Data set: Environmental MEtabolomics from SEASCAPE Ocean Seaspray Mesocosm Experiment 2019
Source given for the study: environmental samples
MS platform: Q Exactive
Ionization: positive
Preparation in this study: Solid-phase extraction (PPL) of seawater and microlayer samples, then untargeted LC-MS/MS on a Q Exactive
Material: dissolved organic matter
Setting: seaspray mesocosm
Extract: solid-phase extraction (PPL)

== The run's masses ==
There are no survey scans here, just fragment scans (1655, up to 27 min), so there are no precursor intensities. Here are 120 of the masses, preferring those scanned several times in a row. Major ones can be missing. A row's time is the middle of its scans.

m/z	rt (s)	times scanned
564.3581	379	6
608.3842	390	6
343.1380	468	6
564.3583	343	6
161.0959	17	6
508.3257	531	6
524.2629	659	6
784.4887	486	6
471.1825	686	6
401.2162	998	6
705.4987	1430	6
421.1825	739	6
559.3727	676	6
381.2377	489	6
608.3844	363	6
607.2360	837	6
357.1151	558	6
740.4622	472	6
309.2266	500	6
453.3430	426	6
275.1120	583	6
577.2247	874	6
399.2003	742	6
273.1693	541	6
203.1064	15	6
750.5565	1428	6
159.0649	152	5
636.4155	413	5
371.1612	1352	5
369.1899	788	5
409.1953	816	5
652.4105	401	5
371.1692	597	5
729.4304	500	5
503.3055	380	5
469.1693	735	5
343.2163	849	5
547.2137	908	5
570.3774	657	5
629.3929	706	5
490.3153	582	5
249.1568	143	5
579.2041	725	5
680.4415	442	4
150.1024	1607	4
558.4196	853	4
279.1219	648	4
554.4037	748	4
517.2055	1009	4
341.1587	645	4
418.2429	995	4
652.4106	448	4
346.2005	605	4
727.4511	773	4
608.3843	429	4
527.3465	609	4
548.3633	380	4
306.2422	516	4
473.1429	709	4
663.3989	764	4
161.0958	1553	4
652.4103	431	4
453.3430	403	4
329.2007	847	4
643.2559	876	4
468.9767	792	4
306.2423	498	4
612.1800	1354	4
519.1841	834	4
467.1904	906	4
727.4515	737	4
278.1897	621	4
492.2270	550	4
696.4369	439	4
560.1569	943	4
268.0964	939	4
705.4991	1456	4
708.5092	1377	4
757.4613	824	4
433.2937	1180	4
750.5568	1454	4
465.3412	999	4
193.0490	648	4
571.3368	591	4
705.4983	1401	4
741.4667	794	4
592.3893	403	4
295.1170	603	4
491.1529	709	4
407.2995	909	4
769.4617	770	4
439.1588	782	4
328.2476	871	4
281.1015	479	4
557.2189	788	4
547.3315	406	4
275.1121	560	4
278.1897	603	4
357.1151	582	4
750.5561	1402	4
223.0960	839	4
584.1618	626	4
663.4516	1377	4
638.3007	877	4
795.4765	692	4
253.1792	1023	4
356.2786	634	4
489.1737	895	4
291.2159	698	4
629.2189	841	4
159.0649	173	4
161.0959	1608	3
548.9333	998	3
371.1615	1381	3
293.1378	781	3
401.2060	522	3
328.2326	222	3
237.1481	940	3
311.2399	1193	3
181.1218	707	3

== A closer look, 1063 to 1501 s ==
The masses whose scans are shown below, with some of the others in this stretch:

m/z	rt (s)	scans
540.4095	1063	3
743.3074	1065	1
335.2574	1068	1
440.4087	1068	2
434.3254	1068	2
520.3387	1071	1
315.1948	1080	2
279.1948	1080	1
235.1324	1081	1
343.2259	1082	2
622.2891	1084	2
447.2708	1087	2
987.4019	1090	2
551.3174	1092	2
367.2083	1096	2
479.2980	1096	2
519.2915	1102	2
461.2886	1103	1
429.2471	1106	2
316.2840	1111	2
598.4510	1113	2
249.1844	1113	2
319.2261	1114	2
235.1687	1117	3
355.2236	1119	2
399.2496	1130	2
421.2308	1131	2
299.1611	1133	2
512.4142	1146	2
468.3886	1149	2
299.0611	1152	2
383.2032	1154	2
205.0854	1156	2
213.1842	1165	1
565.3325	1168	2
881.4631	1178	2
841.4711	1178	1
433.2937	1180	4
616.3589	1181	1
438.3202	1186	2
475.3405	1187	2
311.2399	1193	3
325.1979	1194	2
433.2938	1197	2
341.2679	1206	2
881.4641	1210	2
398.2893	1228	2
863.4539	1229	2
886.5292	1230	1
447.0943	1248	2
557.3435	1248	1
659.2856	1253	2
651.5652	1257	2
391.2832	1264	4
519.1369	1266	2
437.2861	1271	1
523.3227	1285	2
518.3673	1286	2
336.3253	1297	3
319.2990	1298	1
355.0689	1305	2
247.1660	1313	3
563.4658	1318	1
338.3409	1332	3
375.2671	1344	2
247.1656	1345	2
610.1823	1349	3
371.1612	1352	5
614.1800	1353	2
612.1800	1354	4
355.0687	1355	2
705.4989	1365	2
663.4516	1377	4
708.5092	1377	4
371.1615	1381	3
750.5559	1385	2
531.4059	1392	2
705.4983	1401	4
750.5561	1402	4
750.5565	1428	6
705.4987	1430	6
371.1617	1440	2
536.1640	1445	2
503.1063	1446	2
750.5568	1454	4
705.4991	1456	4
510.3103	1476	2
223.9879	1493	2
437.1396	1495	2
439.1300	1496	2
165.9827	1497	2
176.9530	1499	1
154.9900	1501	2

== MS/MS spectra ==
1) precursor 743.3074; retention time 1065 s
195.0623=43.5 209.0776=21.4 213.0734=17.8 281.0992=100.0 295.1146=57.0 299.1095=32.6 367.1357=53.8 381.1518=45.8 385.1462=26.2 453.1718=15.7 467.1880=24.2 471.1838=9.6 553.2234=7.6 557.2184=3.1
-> C33H52NaO17+; most likely C33H52O17 as [M+Na]+. No structure assigned. (p = 0.99). Likely class: Carboxylic acids and derivatives.
Peaks:
m/z 553.2234 C25H38NaO12+
m/z 453.1718 C20H30NaO10+
m/z 385.1462 C16H26NaO9+
m/z 367.1357 C16H24NaO8+
m/z 299.1095 C12H20NaO7+
m/z 295.1146 C13H20NaO6+
m/z 281.0992 C12H18NaO6+
m/z 213.0734 C8H14NaO5+
m/z 209.0776 C9H14NaO4+
m/z 195.0623 C8H12NaO4+
Candidates for C33H52O17 [M+Na]+, with the chance of each:
COC(=O)CC(C)OC(=O)CC(C)OC(=O)CC(C)OC(=O)CC(C)OC(=O)CC(C)OC(=O)CC(C)OC(=O)CC(C)OC(=O)CC(C)O (in silico), p=0.16
something else, p=0.84

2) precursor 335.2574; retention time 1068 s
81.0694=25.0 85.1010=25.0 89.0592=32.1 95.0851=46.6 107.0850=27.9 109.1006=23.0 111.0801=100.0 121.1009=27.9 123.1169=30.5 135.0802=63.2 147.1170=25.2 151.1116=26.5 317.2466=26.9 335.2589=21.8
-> The ion is C21H35O3+. (p = 1.00).
Peaks:
m/z 335.2589 C21H35O3+ precursor
m/z 317.2466 C21H33O2+
m/z 151.1116 C10H15O+
m/z 147.1170 C11H15+
m/z 135.0802 C9H11O+
m/z 123.1169 C9H15+
m/z 121.1009 C9H13+
m/z 111.0801 C7H11O+
m/z 109.1006 C8H13+
m/z 107.0850 C8H11+
m/z 95.0851 C7H11+
m/z 85.1010 C6H13+
m/z 81.0694 C6H9+

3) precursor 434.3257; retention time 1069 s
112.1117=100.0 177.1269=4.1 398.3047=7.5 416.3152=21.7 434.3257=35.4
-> The ion is C26H44NO4+. (p = 1.00). Likely class: Steroids and steroid derivatives.
Peaks:
m/z 434.3257 C26H44NO4+ precursor
m/z 416.3152 C26H42NO3+
m/z 398.3047 C26H40NO2+
m/z 177.1269 C12H17O+
m/z 112.1117 C7H14N+

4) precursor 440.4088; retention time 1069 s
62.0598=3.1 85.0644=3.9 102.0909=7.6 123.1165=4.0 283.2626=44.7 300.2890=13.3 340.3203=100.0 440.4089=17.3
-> C27H54NO3+; most likely C27H53NO3 as [M+H]+. No structure assigned. (p = 0.98). Likely class: Fatty Acyls.
Peaks:
m/z 440.4089 C27H54NO3+ precursor
m/z 340.3203 C21H42NO2+
m/z 300.2890 C18H38NO2+
m/z 283.2626 C18H35O2+
m/z 102.0909 C5H12NO+
Candidates for C27H53NO3 [M+H]+, with the chance of each:
CCCCCCCCCCCCCCCC(=O)OCCN1C(C)(C)CC(O)CC1(C)C (in silico), p=0.20
something else, p=0.80

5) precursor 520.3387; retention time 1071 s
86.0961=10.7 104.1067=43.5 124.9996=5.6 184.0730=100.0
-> [M+H]+ of LPC 18:2, C26H50NO7P (rule-based lipid annotation).
Peaks:
m/z 184.0730 C5H15NO4P+
m/z 124.9996 C2H6O4P+
m/z 104.1067 C5H14NO+
m/z 86.0961 C5H12N+

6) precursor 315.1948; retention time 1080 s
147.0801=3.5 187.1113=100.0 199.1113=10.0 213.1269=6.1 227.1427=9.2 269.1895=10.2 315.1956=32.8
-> Putatively 1,4a-dimethyl-9-oxo-7-propan-2-yl-3,4,10,10a-tetrahydro-2H-phenanthrene-1-carboxylic acid (C20H26O3, [M+H]+): CC(C)c1ccc2c(c1)C(=O)CC1C(C)(C(=O)O)CCCC21C.
Peaks:
m/z 315.1956 C20H27O3+ precursor
m/z 269.1895 C19H25O+
m/z 227.1427 C16H19O+
m/z 213.1269 C15H17O+
m/z 199.1113 C14H15O+
m/z 187.1113 C13H15O+
m/z 147.0801 C10H11O+

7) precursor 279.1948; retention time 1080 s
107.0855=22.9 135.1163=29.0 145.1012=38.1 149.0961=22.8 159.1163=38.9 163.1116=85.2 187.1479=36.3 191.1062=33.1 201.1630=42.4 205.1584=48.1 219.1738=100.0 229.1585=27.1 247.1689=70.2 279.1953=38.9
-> The ion is C17H27O3+. (p = 1.00).
Peaks:
m/z 279.1953 C17H27O3+ precursor
m/z 247.1689 C16H23O2+
m/z 229.1585 C16H21O+
m/z 219.1738 C15H23O+
m/z 205.1584 C14H21O+
m/z 201.1630 C15H21+
m/z 191.1062 C12H15O2+
m/z 187.1479 C14H19+
m/z 163.1116 C11H15O+
m/z 159.1163 C12H15+
m/z 149.0961 C10H13O+
m/z 145.1012 C11H13+
m/z 135.1163 C10H15+
m/z 107.0855 C8H11+

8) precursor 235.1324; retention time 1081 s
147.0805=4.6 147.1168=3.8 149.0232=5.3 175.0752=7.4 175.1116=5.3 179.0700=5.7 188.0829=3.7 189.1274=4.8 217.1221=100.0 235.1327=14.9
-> C14H19O3+; most likely C14H18O3 as [M+H]+. No structure assigned. (p = 0.86).
Peaks:
m/z 235.1327 C14H19O3+ precursor
m/z 217.1221 C14H17O2+
m/z 189.1274 C13H17O+
m/z 179.0700 C10H11O3+
m/z 175.1116 C12H15O+
m/z 175.0752 C11H11O2+
m/z 149.0232 C8H5O3+
m/z 147.0805 C10H11O+

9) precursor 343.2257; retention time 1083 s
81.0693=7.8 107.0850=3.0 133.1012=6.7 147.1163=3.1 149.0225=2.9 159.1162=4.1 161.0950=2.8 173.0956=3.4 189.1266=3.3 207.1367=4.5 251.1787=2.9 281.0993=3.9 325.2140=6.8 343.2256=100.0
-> The ion is C22H31O3+. (p = 0.99).
Peaks:
m/z 343.2256 C22H31O3+ precursor
m/z 325.2140 C22H29O2+
m/z 251.1787 C19H23+
m/z 207.1367 C13H19O2+
m/z 189.1266 C13H17O+
m/z 173.0956 C12H13O+
m/z 161.0950 C11H13O+
m/z 159.1162 C12H15+
m/z 149.0225 C8H5O3+
m/z 147.1163 C11H15+
m/z 133.1012 C10H13+
m/z 107.0850 C8H11+
m/z 81.0693 C6H9+

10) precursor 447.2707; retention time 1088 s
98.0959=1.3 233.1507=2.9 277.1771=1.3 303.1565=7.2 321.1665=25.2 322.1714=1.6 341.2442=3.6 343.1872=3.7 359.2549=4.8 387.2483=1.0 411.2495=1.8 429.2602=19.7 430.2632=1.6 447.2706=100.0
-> C24H40NaO6+; most likely C24H40O6 as [M+Na]+. No structure assigned. (p = 0.98).
Peaks:
m/z 447.2706 C24H40NaO6+ precursor
m/z 429.2602 C24H38NaO5+
m/z 359.2549 C21H36NaO3+
m/z 343.1872 C19H28NaO4+
m/z 341.2442 C21H34NaO2+
m/z 321.1665 C16H26NaO5+
m/z 303.1565 C16H24NaO4+
m/z 277.1771 C15H26NaO3+
m/z 233.1507 C13H22NaO2+

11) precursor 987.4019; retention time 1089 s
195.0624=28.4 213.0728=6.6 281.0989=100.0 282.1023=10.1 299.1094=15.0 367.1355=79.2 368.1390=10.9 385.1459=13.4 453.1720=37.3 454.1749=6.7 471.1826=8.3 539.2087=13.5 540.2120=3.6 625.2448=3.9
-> C44H68NaO23+; most likely C44H68O23 as [M+Na]+. No structure assigned. (p = 0.95).
Peaks:
m/z 471.1826 C20H32NaO11+
m/z 453.1720 C20H30NaO10+
m/z 385.1459 C16H26NaO9+
m/z 367.1355 C16H24NaO8+
m/z 299.1094 C12H20NaO7+
m/z 281.0989 C12H18NaO6+
m/z 213.0728 C8H14NaO5+
m/z 195.0624 C8H12NaO4+
Candidates for C44H68O23 [M+Na]+, with the chance of each:
CC(O)CC(=O)OC(C)CC(=O)OC(C)CC(=O)OC(C)CC(=O)OC(C)CC(=O)OC(C)CC(=O)OC(C)CC(=O)OC(C)CC(=O)OC(C)CC(=O)OC(C)CC(=O)OC(C)CC(=O)O (in silico), p=0.22
something else, p=0.78

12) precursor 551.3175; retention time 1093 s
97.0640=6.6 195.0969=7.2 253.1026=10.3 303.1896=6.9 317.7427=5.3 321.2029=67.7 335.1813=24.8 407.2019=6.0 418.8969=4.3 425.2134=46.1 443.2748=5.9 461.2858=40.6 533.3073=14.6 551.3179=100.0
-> C28H48NaO9+; most likely C28H48O9 as [M+Na]+. No structure assigned. (p = 0.95).
Peaks:
m/z 551.3179 C28H48NaO9+ precursor
m/z 533.3073 C28H46NaO8+
m/z 461.2858 C25H42NaO6+
m/z 443.2748 C25H40NaO5+
m/z 425.2134 C20H34NaO8+
m/z 407.2019 C20H32NaO7+
m/z 335.1813 C17H28NaO5+
m/z 321.2029 C17H30NaO4+
m/z 97.0640 C6H9O+

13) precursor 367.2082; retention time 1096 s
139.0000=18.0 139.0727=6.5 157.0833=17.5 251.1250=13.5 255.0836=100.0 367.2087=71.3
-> C18H32NaO6+; most likely C18H32O6 as [M+Na]+. No structure assigned. (p = 1.00).
Peaks:
m/z 367.2087 C18H32NaO6+ precursor
m/z 255.0836 C10H16NaO6+
m/z 251.1250 C12H20NaO4+
m/z 157.0833 C6H14NaO3+
m/z 139.0727 C6H12NaO2+
m/z 139.0000 C4H4NaO4+

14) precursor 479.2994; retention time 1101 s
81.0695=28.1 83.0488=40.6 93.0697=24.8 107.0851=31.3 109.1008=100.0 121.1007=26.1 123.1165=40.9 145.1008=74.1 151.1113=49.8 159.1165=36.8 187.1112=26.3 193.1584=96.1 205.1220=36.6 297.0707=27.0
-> The ion is C27H43O7+. (p = 1.00).
Peaks:
m/z 205.1220 C13H17O2+
m/z 193.1584 C13H21O+
m/z 187.1112 C13H15O+
m/z 159.1165 C12H15+
m/z 151.1113 C10H15O+
m/z 145.1008 C11H13+
m/z 123.1165 C9H15+
m/z 121.1007 C9H13+
m/z 109.1008 C8H13+
m/z 107.0851 C8H11+
m/z 93.0697 C7H9+
m/z 83.0488 C5H7O+
m/z 81.0695 C6H9+

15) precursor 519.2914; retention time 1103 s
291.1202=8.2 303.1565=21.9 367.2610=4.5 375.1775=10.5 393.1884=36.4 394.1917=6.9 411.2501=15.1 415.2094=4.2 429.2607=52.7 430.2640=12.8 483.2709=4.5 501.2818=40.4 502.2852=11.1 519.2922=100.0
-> C27H44NaO8+; most likely C27H44O8 as [M+Na]+. No structure assigned. (p = 0.96).
Peaks:
m/z 519.2922 C27H44NaO8+ precursor
m/z 501.2818 C27H42NaO7+
m/z 375.1775 C19H28NaO6+
m/z 303.1565 C16H24NaO4+
m/z 291.1202 C14H20NaO5+

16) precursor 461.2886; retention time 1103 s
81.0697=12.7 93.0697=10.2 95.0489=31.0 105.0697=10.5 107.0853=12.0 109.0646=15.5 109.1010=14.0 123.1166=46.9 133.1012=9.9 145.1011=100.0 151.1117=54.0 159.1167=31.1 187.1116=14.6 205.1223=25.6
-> The ion is C27H41O6+. (p = 0.98).
Peaks:
m/z 205.1223 C13H17O2+
m/z 187.1116 C13H15O+
m/z 159.1167 C12H15+
m/z 151.1117 C10H15O+
m/z 145.1011 C11H13+
m/z 133.1012 C10H13+
m/z 123.1166 C9H15+
m/z 109.1010 C8H13+
m/z 109.0646 C7H9O+
m/z 107.0853 C8H11+
m/z 105.0697 C8H9+
m/z 95.0489 C6H7O+
m/z 93.0697 C7H9+
m/z 81.0697 C6H9+

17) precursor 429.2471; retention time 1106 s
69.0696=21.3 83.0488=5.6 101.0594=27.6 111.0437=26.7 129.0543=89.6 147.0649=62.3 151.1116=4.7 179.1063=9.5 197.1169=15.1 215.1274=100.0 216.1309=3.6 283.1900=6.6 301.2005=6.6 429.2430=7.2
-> The ion is C22H37O8+. (p = 0.99).
Peaks:
m/z 429.2430 C22H37O8+ precursor
m/z 301.2005 C16H29O5+
m/z 283.1900 C16H27O4+
m/z 215.1274 C11H19O4+
m/z 197.1169 C11H17O3+
m/z 179.1063 C11H15O2+
m/z 151.1116 C10H15O+
m/z 147.0649 C6H11O4+
m/z 129.0543 C6H9O3+
m/z 111.0437 C6H7O2+
m/z 101.0594 C5H9O2+
m/z 83.0488 C5H7O+
m/z 69.0696 C5H9+

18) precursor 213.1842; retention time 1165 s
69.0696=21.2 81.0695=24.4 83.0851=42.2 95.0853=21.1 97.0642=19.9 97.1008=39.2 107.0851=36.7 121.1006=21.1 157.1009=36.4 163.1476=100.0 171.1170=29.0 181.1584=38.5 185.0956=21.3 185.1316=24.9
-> The ion is C13H25O2+. (p = 1.00). Likely class: Fatty Acyls.
Peaks:
m/z 181.1584 C12H21O+
m/z 163.1476 C12H19+
m/z 107.0851 C8H11+
m/z 97.1008 C7H13+
m/z 97.0642 C6H9O+
m/z 95.0853 C7H11+
m/z 83.0851 C6H11+
m/z 81.0695 C6H9+
m/z 69.0696 C5H9+

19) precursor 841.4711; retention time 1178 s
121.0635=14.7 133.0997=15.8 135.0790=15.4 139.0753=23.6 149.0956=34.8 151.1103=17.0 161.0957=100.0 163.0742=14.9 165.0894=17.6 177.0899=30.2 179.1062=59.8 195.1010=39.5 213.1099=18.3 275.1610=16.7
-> Likely pectenotoxin 2, CC1=CC(C)CC2(C)CCC(O2)C23CCC(C)(CC(O2)C2OC(C)(CC2=O)C(O)C2CCC4(CCCC(O4)C(C)C(=O)OC4CC(C5(O)OCCC(C)C5O)OC4C=C1)O2)O3 or a close isomer (C47H70O14, [M+H-H2O]+). (p = 0.75).
Peaks:
m/z 195.1010 C11H15O3+
m/z 179.1062 C11H15O2+
m/z 177.0899 C11H13O2+
m/z 163.0742 C10H11O2+
m/z 161.0957 C11H13O+
m/z 149.0956 C10H13O+
m/z 139.0753 C8H11O2+
m/z 121.0635 C8H9O+
Candidates for C47H70O14 [M+H-H2O]+, with the chance of each:
pectenotoxin 2, CC1=CC(C)CC2(C)CCC(O2)C23CCC(C)(CC(O2)C2OC(C)(CC2=O)C(O)C2CCC4(CCCC(O4)C(C)C(=O)OC4CC(C5(O)OCCC(C)C5O)OC4C=C1)O2)O3, p=0.18
something else, p=0.82

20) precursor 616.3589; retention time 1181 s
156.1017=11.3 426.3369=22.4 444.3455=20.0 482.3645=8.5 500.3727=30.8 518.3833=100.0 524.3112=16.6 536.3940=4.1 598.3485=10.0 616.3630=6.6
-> Neutral losses: H3PO4 to 518.3833. Fragments with one fitting formula: 156.1017 C8H14NO2+. No confident formula. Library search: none.

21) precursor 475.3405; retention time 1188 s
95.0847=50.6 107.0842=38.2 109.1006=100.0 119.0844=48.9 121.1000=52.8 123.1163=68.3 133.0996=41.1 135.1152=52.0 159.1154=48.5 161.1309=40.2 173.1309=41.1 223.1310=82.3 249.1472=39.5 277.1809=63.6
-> Best ion formula, uncertain: C29H47O5+. This spectrum alone may not be enough to confirm it. (p = 0.77).
Peaks:
m/z 249.1472 C15H21O3+
m/z 159.1154 C12H15+
m/z 123.1163 C9H15+
m/z 121.1000 C9H13+
m/z 119.0844 C9H11+
m/z 109.1006 C8H13+
m/z 107.0842 C8H11+
m/z 95.0847 C7H11+

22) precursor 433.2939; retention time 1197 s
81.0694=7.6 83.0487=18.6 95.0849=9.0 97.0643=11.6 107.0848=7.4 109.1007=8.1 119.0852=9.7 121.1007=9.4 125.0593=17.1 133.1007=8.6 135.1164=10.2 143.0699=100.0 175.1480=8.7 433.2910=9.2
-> The ion is C26H41O5+. (p = 1.00).
Peaks:
m/z 433.2910 C26H41O5+ precursor
m/z 175.1480 C13H19+
m/z 143.0699 C7H11O3+
m/z 135.1164 C10H15+
m/z 133.1007 C10H13+
m/z 125.0593 C7H9O2+
m/z 121.1007 C9H13+
m/z 119.0852 C9H11+
m/z 109.1007 C8H13+
m/z 107.0848 C8H11+
m/z 97.0643 C6H9O+
m/z 95.0849 C7H11+
m/z 83.0487 C5H7O+
m/z 81.0694 C6H9+

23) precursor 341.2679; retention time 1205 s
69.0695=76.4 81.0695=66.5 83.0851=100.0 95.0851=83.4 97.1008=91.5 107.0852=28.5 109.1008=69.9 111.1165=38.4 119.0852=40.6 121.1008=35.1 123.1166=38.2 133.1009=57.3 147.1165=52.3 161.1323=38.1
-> The ion is C20H37O4+. (p = 1.00).
Peaks:
m/z 161.1323 C12H17+
m/z 147.1165 C11H15+
m/z 133.1009 C10H13+
m/z 123.1166 C9H15+
m/z 121.1008 C9H13+
m/z 119.0852 C9H11+
m/z 111.1165 C8H15+
m/z 109.1008 C8H13+
m/z 107.0852 C8H11+
m/z 97.1008 C7H13+
m/z 95.0851 C7H11+
m/z 83.0851 C6H11+
m/z 81.0695 C6H9+
m/z 69.0695 C5H9+

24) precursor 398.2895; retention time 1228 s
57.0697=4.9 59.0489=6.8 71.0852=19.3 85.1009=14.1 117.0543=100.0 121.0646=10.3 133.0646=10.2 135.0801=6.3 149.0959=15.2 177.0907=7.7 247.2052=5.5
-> C22H40NO5+; most likely C22H36O5 as [M+NH4]+. No structure assigned. (p = 0.96).
Peaks:
m/z 247.2052 C17H27O+
m/z 177.0907 C11H13O2+
m/z 149.0959 C10H13O+
m/z 135.0801 C9H11O+
m/z 133.0646 C9H9O+
m/z 121.0646 C8H9O+
m/z 117.0543 C5H9O3+
m/z 85.1009 C6H13+
m/z 71.0852 C5H11+
m/z 59.0489 C3H7O+
m/z 57.0697 C4H9+

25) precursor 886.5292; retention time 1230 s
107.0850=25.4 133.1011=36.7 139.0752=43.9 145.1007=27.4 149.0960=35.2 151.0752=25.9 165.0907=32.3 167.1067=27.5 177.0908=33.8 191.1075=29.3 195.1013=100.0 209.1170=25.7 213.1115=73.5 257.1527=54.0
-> C49H76NO13+; most likely C49H72O13 as [M+NH4]+. No structure assigned. (p = 0.97).
Peaks:
m/z 257.1527 C17H21O2+
m/z 213.1115 C11H17O4+
m/z 209.1170 C12H17O3+
m/z 195.1013 C11H15O3+
m/z 177.0908 C11H13O2+
m/z 167.1067 C10H15O2+
m/z 165.0907 C10H13O2+
m/z 151.0752 C9H11O2+
m/z 149.0960 C10H13O+
m/z 145.1007 C11H13+
m/z 139.0752 C8H11O2+
m/z 133.1011 C10H13+
m/z 107.0850 C8H11+

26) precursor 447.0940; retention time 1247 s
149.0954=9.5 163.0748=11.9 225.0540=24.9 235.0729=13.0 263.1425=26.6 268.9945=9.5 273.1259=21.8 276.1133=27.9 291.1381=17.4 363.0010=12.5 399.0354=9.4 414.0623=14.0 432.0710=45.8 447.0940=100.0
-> C26H24BrO2+; most likely C26H23BrO2 as [M+H]+. No structure assigned. (p = 0.92).
Peaks:
m/z 447.0940 C26H24BrO2+ precursor
m/z 432.0710 C25H21BrO2+•
m/z 399.0354 C24H16BrO+
m/z 363.0010 C20H12BrO2+
m/z 291.1381 C20H19O2+
m/z 276.1133 C19H16O2+•
m/z 273.1259 C20H17O+
m/z 268.9945 C15H10Br+
m/z 263.1425 C19H19O+
m/z 163.0748 C10H11O2+
m/z 149.0954 C10H13O+

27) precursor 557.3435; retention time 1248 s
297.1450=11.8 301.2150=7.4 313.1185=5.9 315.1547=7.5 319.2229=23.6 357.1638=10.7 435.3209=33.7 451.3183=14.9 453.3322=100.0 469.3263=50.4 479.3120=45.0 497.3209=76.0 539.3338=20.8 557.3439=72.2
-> C31H50NaO7+; most likely C31H50O7 as [M+Na]+. No structure assigned. (p = 0.98).
Peaks:
m/z 557.3439 C31H50NaO7+ precursor
m/z 539.3338 C31H48NaO6+
m/z 497.3209 C29H46NaO5+
m/z 479.3120 C29H44NaO4+
m/z 469.3263 C28H46NaO4+
m/z 453.3322 C28H46NaO3+
m/z 435.3209 C28H44NaO2+
m/z 319.2229 C18H32NaO3+
m/z 315.1547 C17H24NaO4+
m/z 301.2150 C20H29O2+
m/z 297.1450 C17H22NaO3+

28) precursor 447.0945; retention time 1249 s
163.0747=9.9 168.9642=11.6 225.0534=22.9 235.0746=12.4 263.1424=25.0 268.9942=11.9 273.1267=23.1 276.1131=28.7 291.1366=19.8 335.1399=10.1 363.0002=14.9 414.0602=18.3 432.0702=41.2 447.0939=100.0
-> C26H24BrO2+; most likely C26H23BrO2 as [M+H]+. No structure assigned. (p = 0.91).
Peaks:
m/z 447.0939 C26H24BrO2+ precursor
m/z 432.0702 C25H21BrO2+•
m/z 414.0602 C25H19BrO+•
m/z 363.0002 C20H12BrO2+
m/z 291.1366 C20H19O2+
m/z 276.1131 C19H16O2+•
m/z 273.1267 C20H17O+
m/z 268.9942 C15H10Br+
m/z 263.1424 C19H19O+
m/z 235.0746 C16H11O2+
m/z 168.9642 C7H6Br+
m/z 163.0747 C10H11O2+

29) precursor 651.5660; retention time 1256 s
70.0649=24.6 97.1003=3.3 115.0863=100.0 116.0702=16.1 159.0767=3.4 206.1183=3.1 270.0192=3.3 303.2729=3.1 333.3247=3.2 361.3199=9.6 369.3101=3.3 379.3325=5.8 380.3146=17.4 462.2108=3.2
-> Tentatively CCCCCCCCC=CCCCCCCCCCCCC(=O)OC(CCCCC)CCCCCC(=O)NC(CCCN)C(=O)O or a related isomer (C39H74N2O5, [M+H]+). (p = 0.52). Likely class: Carboxylic acids and derivatives.
Peaks:
m/z 380.3146 C23H42NO3+
m/z 379.3325 C23H43N2O2+
m/z 361.3199 C23H41N2O+
m/z 116.0702 C5H10NO2+
m/z 115.0863 C5H11N2O+
m/z 70.0649 C4H8N+

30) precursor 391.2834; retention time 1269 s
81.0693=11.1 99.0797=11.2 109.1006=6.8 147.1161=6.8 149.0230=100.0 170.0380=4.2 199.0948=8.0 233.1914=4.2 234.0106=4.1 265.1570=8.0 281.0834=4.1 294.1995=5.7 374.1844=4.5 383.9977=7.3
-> The ion is C24H39O4+. (p = 1.00). Likely class: Benzene and substituted derivatives.
Peaks:
m/z 149.0230 C8H5O3+
m/z 147.1161 C11H15+
m/z 109.1006 C8H13+
m/z 99.0797 C6H11O+
m/z 81.0693 C6H9+
Candidates for C24H40O5 [M+H-H2O]+, with the chance of each:
Butaprost, CCCC1(C(O)CC=CC2C(O)CC(=O)C2CCCCCCC(=O)OC)CCC1, p=0.22
something else, p=0.78

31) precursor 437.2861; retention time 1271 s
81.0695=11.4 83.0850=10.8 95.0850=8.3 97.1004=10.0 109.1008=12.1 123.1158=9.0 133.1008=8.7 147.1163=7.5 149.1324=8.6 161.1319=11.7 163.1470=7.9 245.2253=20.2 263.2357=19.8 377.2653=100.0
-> C23H42NaO6+; most likely C23H42O6 as [M+Na]+. No structure assigned. (p = 0.96).
Peaks:
m/z 377.2653 C21H38NaO4+
m/z 263.2357 C18H31O+
m/z 245.2253 C18H29+
m/z 163.1470 C12H19+
m/z 161.1319 C12H17+
m/z 149.1324 C11H17+
m/z 147.1163 C11H15+
m/z 133.1008 C10H13+
m/z 123.1158 C9H15+
m/z 109.1008 C8H13+
m/z 97.1004 C7H13+
m/z 95.0850 C7H11+
m/z 83.0850 C6H11+
m/z 81.0695 C6H9+

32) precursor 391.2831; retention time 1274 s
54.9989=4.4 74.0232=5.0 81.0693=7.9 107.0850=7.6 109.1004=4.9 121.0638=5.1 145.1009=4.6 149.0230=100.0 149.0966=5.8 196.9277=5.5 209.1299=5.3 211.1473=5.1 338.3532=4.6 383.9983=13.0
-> The ion is C24H39O4+. (p = 0.99). Likely class: Benzene and substituted derivatives.
Peaks:
m/z 211.1473 C16H19+
m/z 149.0966 C10H13O+
m/z 149.0230 C8H5O3+
m/z 145.1009 C11H13+
m/z 121.0638 C8H9O+
m/z 109.1004 C8H13+
m/z 107.0850 C8H11+
m/z 81.0693 C6H9+

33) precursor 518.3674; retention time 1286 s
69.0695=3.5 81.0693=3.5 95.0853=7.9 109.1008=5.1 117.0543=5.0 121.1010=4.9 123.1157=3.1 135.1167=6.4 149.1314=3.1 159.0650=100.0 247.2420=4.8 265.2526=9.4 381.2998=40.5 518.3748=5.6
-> C27H52NO8+; most likely C27H48O8 as [M+NH4]+. No structure assigned. (p = 0.99).
Peaks:
m/z 381.2998 C23H41O4+
m/z 265.2526 C18H33O+
m/z 247.2420 C18H31+
m/z 159.0650 C7H11O4+
m/z 135.1167 C10H15+
m/z 121.1010 C9H13+
m/z 117.0543 C5H9O3+
m/z 109.1008 C8H13+
m/z 95.0853 C7H11+
Candidates for C27H48O8 [M+NH4]+, with the chance of each:
2,3-diacetyloxypropyl 12-acetyloxyoctadecanoate, CCCCCCC(CCCCCCCCCCC(=O)OCC(COC(C)=O)OC(C)=O)OC(C)=O, p=0.45
1,3-diacetyloxypropan-2-yl 12-acetyloxyoctadecanoate, CCCCCCC(CCCCCCCCCCC(=O)OC(COC(C)=O)COC(C)=O)OC(C)=O, p=0.07
CCCCCCCC(CCCCCCCCCC(=O)OCC(COC(C)=O)OC(C)=O)OC(C)=O, p=0.06
2,3-diacetyloxypropyl 9-acetyloxyoctadecanoate, CCCCCCCCCC(CCCCCCCC(=O)OCC(COC(C)=O)OC(C)=O)OC(C)=O, p=0.04
1,3-diacetyloxypropan-2-yl 10-acetyloxyoctadecanoate, CCCCCCCCC(CCCCCCCCC(=O)OC(COC(C)=O)COC(C)=O)OC(C)=O, p=0.03
something else, p=0.35

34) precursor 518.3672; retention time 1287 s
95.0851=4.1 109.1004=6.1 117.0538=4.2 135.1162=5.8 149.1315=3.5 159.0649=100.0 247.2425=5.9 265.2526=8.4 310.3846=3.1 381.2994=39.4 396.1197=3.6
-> C27H52NO8+; most likely C27H48O8 as [M+NH4]+. No structure assigned. (p = 0.98).
Peaks:
m/z 381.2994 C23H41O4+
m/z 265.2526 C18H33O+
m/z 159.0649 C7H11O4+
m/z 135.1162 C10H15+
m/z 117.0538 C5H9O3+
m/z 109.1004 C8H13+
m/z 95.0851 C7H11+
Candidates for C27H48O8 [M+NH4]+, with the chance of each:
2,3-diacetyloxypropyl 12-acetyloxyoctadecanoate, CCCCCCC(CCCCCCCCCCC(=O)OCC(COC(C)=O)OC(C)=O)OC(C)=O, p=0.45
1,3-diacetyloxypropan-2-yl 12-acetyloxyoctadecanoate, CCCCCCC(CCCCCCCCCCC(=O)OC(COC(C)=O)COC(C)=O)OC(C)=O, p=0.07
CCCCCCCC(CCCCCCCCCC(=O)OCC(COC(C)=O)OC(C)=O)OC(C)=O, p=0.06
2,3-diacetyloxypropyl 9-acetyloxyoctadecanoate, CCCCCCCCCC(CCCCCCCC(=O)OCC(COC(C)=O)OC(C)=O)OC(C)=O, p=0.04
1,3-diacetyloxypropan-2-yl 10-acetyloxyoctadecanoate, CCCCCCCCC(CCCCCCCCC(=O)OC(COC(C)=O)COC(C)=O)OC(C)=O, p=0.03
something else, p=0.35

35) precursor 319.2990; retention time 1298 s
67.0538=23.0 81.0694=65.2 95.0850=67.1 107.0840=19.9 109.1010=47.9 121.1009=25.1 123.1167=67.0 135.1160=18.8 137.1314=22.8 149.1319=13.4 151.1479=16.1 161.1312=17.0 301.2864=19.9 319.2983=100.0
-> The ion is C22H39O+. (p = 1.00). Likely class: Fatty Acyls.
Peaks:
m/z 319.2983 C22H39O+ precursor
m/z 161.1312 C12H17+
m/z 151.1479 C11H19+
m/z 149.1319 C11H17+
m/z 137.1314 C10H17+
m/z 135.1160 C10H15+
m/z 123.1167 C9H15+
m/z 121.1009 C9H13+
m/z 109.1010 C8H13+
m/z 95.0850 C7H11+
m/z 81.0694 C6H9+
m/z 67.0538 C5H7+

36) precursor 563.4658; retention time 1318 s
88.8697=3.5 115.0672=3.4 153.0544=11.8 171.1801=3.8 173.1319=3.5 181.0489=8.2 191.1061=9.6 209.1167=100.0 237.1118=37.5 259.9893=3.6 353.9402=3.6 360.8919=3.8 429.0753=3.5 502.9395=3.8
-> C35H63O5+; most likely C35H62O5 as [M+H]+. No structure assigned. (p = 0.93).
Peaks:
m/z 237.1118 C13H17O4+
m/z 209.1167 C12H17O3+
m/z 191.1061 C12H15O2+
m/z 181.0489 C9H9O4+
m/z 153.0544 C8H9O3+

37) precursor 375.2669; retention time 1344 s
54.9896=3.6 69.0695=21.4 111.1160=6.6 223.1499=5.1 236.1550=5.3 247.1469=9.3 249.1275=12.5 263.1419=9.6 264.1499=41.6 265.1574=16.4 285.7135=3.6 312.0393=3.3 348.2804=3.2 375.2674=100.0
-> Best ion formula, uncertain: C27H35O+. (p = 0.58).
Peaks:
m/z 375.2674 C27H35O+ precursor
m/z 265.1574 C19H21O+
m/z 264.1499 C19H20O+•
m/z 263.1419 C19H19O+
m/z 249.1275 C18H17O+
m/z 247.1469 C19H19+
m/z 236.1550 C18H20+•
m/z 111.1160 C8H15+
m/z 69.0695 C5H9+

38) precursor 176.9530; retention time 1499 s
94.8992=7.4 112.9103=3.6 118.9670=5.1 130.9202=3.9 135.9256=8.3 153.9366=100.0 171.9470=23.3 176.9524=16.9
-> Likely inorganic or metal-containing ion. (p = 0.80)

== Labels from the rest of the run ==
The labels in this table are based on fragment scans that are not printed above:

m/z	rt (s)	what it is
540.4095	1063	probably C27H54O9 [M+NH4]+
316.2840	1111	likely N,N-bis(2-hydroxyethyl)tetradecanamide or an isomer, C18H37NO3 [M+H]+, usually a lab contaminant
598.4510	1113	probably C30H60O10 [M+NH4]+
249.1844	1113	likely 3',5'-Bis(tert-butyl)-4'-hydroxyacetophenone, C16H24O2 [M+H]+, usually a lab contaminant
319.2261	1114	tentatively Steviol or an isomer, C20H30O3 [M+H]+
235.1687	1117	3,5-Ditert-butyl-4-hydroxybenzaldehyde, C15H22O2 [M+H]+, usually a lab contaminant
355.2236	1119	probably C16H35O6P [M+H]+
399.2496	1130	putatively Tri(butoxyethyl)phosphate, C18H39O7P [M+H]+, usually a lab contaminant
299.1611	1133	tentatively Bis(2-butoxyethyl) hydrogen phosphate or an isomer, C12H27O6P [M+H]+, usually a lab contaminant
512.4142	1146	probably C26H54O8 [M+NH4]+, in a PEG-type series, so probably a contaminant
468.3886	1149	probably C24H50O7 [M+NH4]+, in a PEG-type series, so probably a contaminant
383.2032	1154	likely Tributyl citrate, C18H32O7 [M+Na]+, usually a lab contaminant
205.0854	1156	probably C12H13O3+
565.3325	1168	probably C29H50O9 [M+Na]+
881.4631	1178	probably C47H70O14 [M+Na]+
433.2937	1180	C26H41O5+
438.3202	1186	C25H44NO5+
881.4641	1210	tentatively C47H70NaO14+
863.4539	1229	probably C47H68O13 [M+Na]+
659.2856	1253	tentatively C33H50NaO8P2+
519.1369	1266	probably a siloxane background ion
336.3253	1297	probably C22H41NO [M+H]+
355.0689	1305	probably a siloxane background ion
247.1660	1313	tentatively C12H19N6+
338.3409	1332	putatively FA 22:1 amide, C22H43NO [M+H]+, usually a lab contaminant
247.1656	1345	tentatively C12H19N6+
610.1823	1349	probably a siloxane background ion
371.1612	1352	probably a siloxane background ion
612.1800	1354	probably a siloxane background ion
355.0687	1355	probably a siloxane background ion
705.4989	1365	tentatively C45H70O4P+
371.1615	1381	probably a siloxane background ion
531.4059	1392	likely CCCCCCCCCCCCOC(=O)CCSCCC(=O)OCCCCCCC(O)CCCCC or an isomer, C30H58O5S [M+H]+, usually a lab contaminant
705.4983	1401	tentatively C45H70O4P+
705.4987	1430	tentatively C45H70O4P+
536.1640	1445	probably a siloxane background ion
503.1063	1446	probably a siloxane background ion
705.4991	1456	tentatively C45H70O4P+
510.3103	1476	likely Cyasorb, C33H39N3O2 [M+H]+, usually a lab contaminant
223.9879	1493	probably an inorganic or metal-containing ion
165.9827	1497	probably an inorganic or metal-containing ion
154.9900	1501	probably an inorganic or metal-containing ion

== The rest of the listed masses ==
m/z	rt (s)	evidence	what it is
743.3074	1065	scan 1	probably C33H52O17 [M+Na]+
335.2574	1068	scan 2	C21H35O3+
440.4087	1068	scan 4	probably C27H53NO3 [M+H]+
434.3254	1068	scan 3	C26H44NO4+
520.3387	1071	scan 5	LPC 18:2, C26H50NO7P [M+H]+
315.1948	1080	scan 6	putatively 1,4a-dimethyl-9-oxo-7-propan-2-yl-3,4,10,10a-tetrahydro-2H-phenanthrene-1-carboxylic acid, C20H26O3 [M+H]+
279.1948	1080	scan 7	C17H27O3+
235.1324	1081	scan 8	probably C14H18O3 [M+H]+
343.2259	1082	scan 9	C22H31O3+
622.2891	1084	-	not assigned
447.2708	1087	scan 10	probably C24H40O6 [M+Na]+
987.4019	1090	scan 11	probably C44H68O23 [M+Na]+
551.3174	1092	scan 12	probably C28H48O9 [M+Na]+
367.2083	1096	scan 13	probably C18H32O6 [M+Na]+
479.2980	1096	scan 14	C27H43O7+
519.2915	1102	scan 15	probably C27H44O8 [M+Na]+
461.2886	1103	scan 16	C27H41O6+
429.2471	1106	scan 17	C22H37O8+
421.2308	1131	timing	probably [M+Na]+ of the molecule that gives 399.2496 (putatively Tri(butoxyethyl)phosphate), usually a lab contaminant
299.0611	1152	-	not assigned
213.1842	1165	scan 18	C13H25O2+
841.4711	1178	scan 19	likely pectenotoxin 2 or an isomer, C47H70O14 [M+H-H2O]+
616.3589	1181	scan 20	not assigned
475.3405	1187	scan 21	tentatively C29H47O5+
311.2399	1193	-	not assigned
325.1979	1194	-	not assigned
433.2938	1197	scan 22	C26H41O5+
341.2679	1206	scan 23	C20H37O4+
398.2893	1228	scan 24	probably C22H36O5 [M+NH4]+
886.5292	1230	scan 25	probably C49H72O13 [M+NH4]+
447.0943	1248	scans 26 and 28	probably C26H23BrO2 [M+H]+
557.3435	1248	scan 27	probably C31H50O7 [M+Na]+
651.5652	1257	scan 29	tentatively CCCCCCCCC=CCCCCCCCCCCCC(=O)OC(CCCCC)CCCCCC(=O)NC(CCCN)C(=O)O or an isomer, C39H74N2O5 [M+H]+
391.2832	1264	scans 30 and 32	C24H39O4+
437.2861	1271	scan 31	probably C23H42O6 [M+Na]+
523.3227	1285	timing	probably [M+Na]+ of the molecule that gives 518.3673 (C27H48O8)
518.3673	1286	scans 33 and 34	probably C27H48O8 [M+NH4]+
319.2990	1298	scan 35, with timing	probably [M+H-NH3]+ of the molecule that gives 336.3253 (C22H41NO)
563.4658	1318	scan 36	probably C35H62O5 [M+H]+
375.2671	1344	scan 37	tentatively C27H35O+
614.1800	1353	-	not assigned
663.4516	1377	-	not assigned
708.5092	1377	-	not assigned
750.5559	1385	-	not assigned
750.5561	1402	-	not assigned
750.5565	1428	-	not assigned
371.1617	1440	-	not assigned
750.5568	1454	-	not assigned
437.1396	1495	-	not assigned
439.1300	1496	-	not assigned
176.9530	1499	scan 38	probably an inorganic or metal-containing ion

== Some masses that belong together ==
- At 1130 s, 2 masses probably come from one molecule, putatively Tri(butoxyethyl)phosphate (C18H39O7P), usually a lab contaminant: 399.2496 [M+H]+ and 421.2308 [M+Na]+.
- At 1286 s, 2 masses probably come from one molecule, C27H48O8: 518.3673 [M+NH4]+ and 523.3227 [M+Na]+.
- At 1297 s, 2 masses probably come from one molecule, C22H41NO: 336.3253 [M+H]+ and 319.2990 [M+H-NH3]+.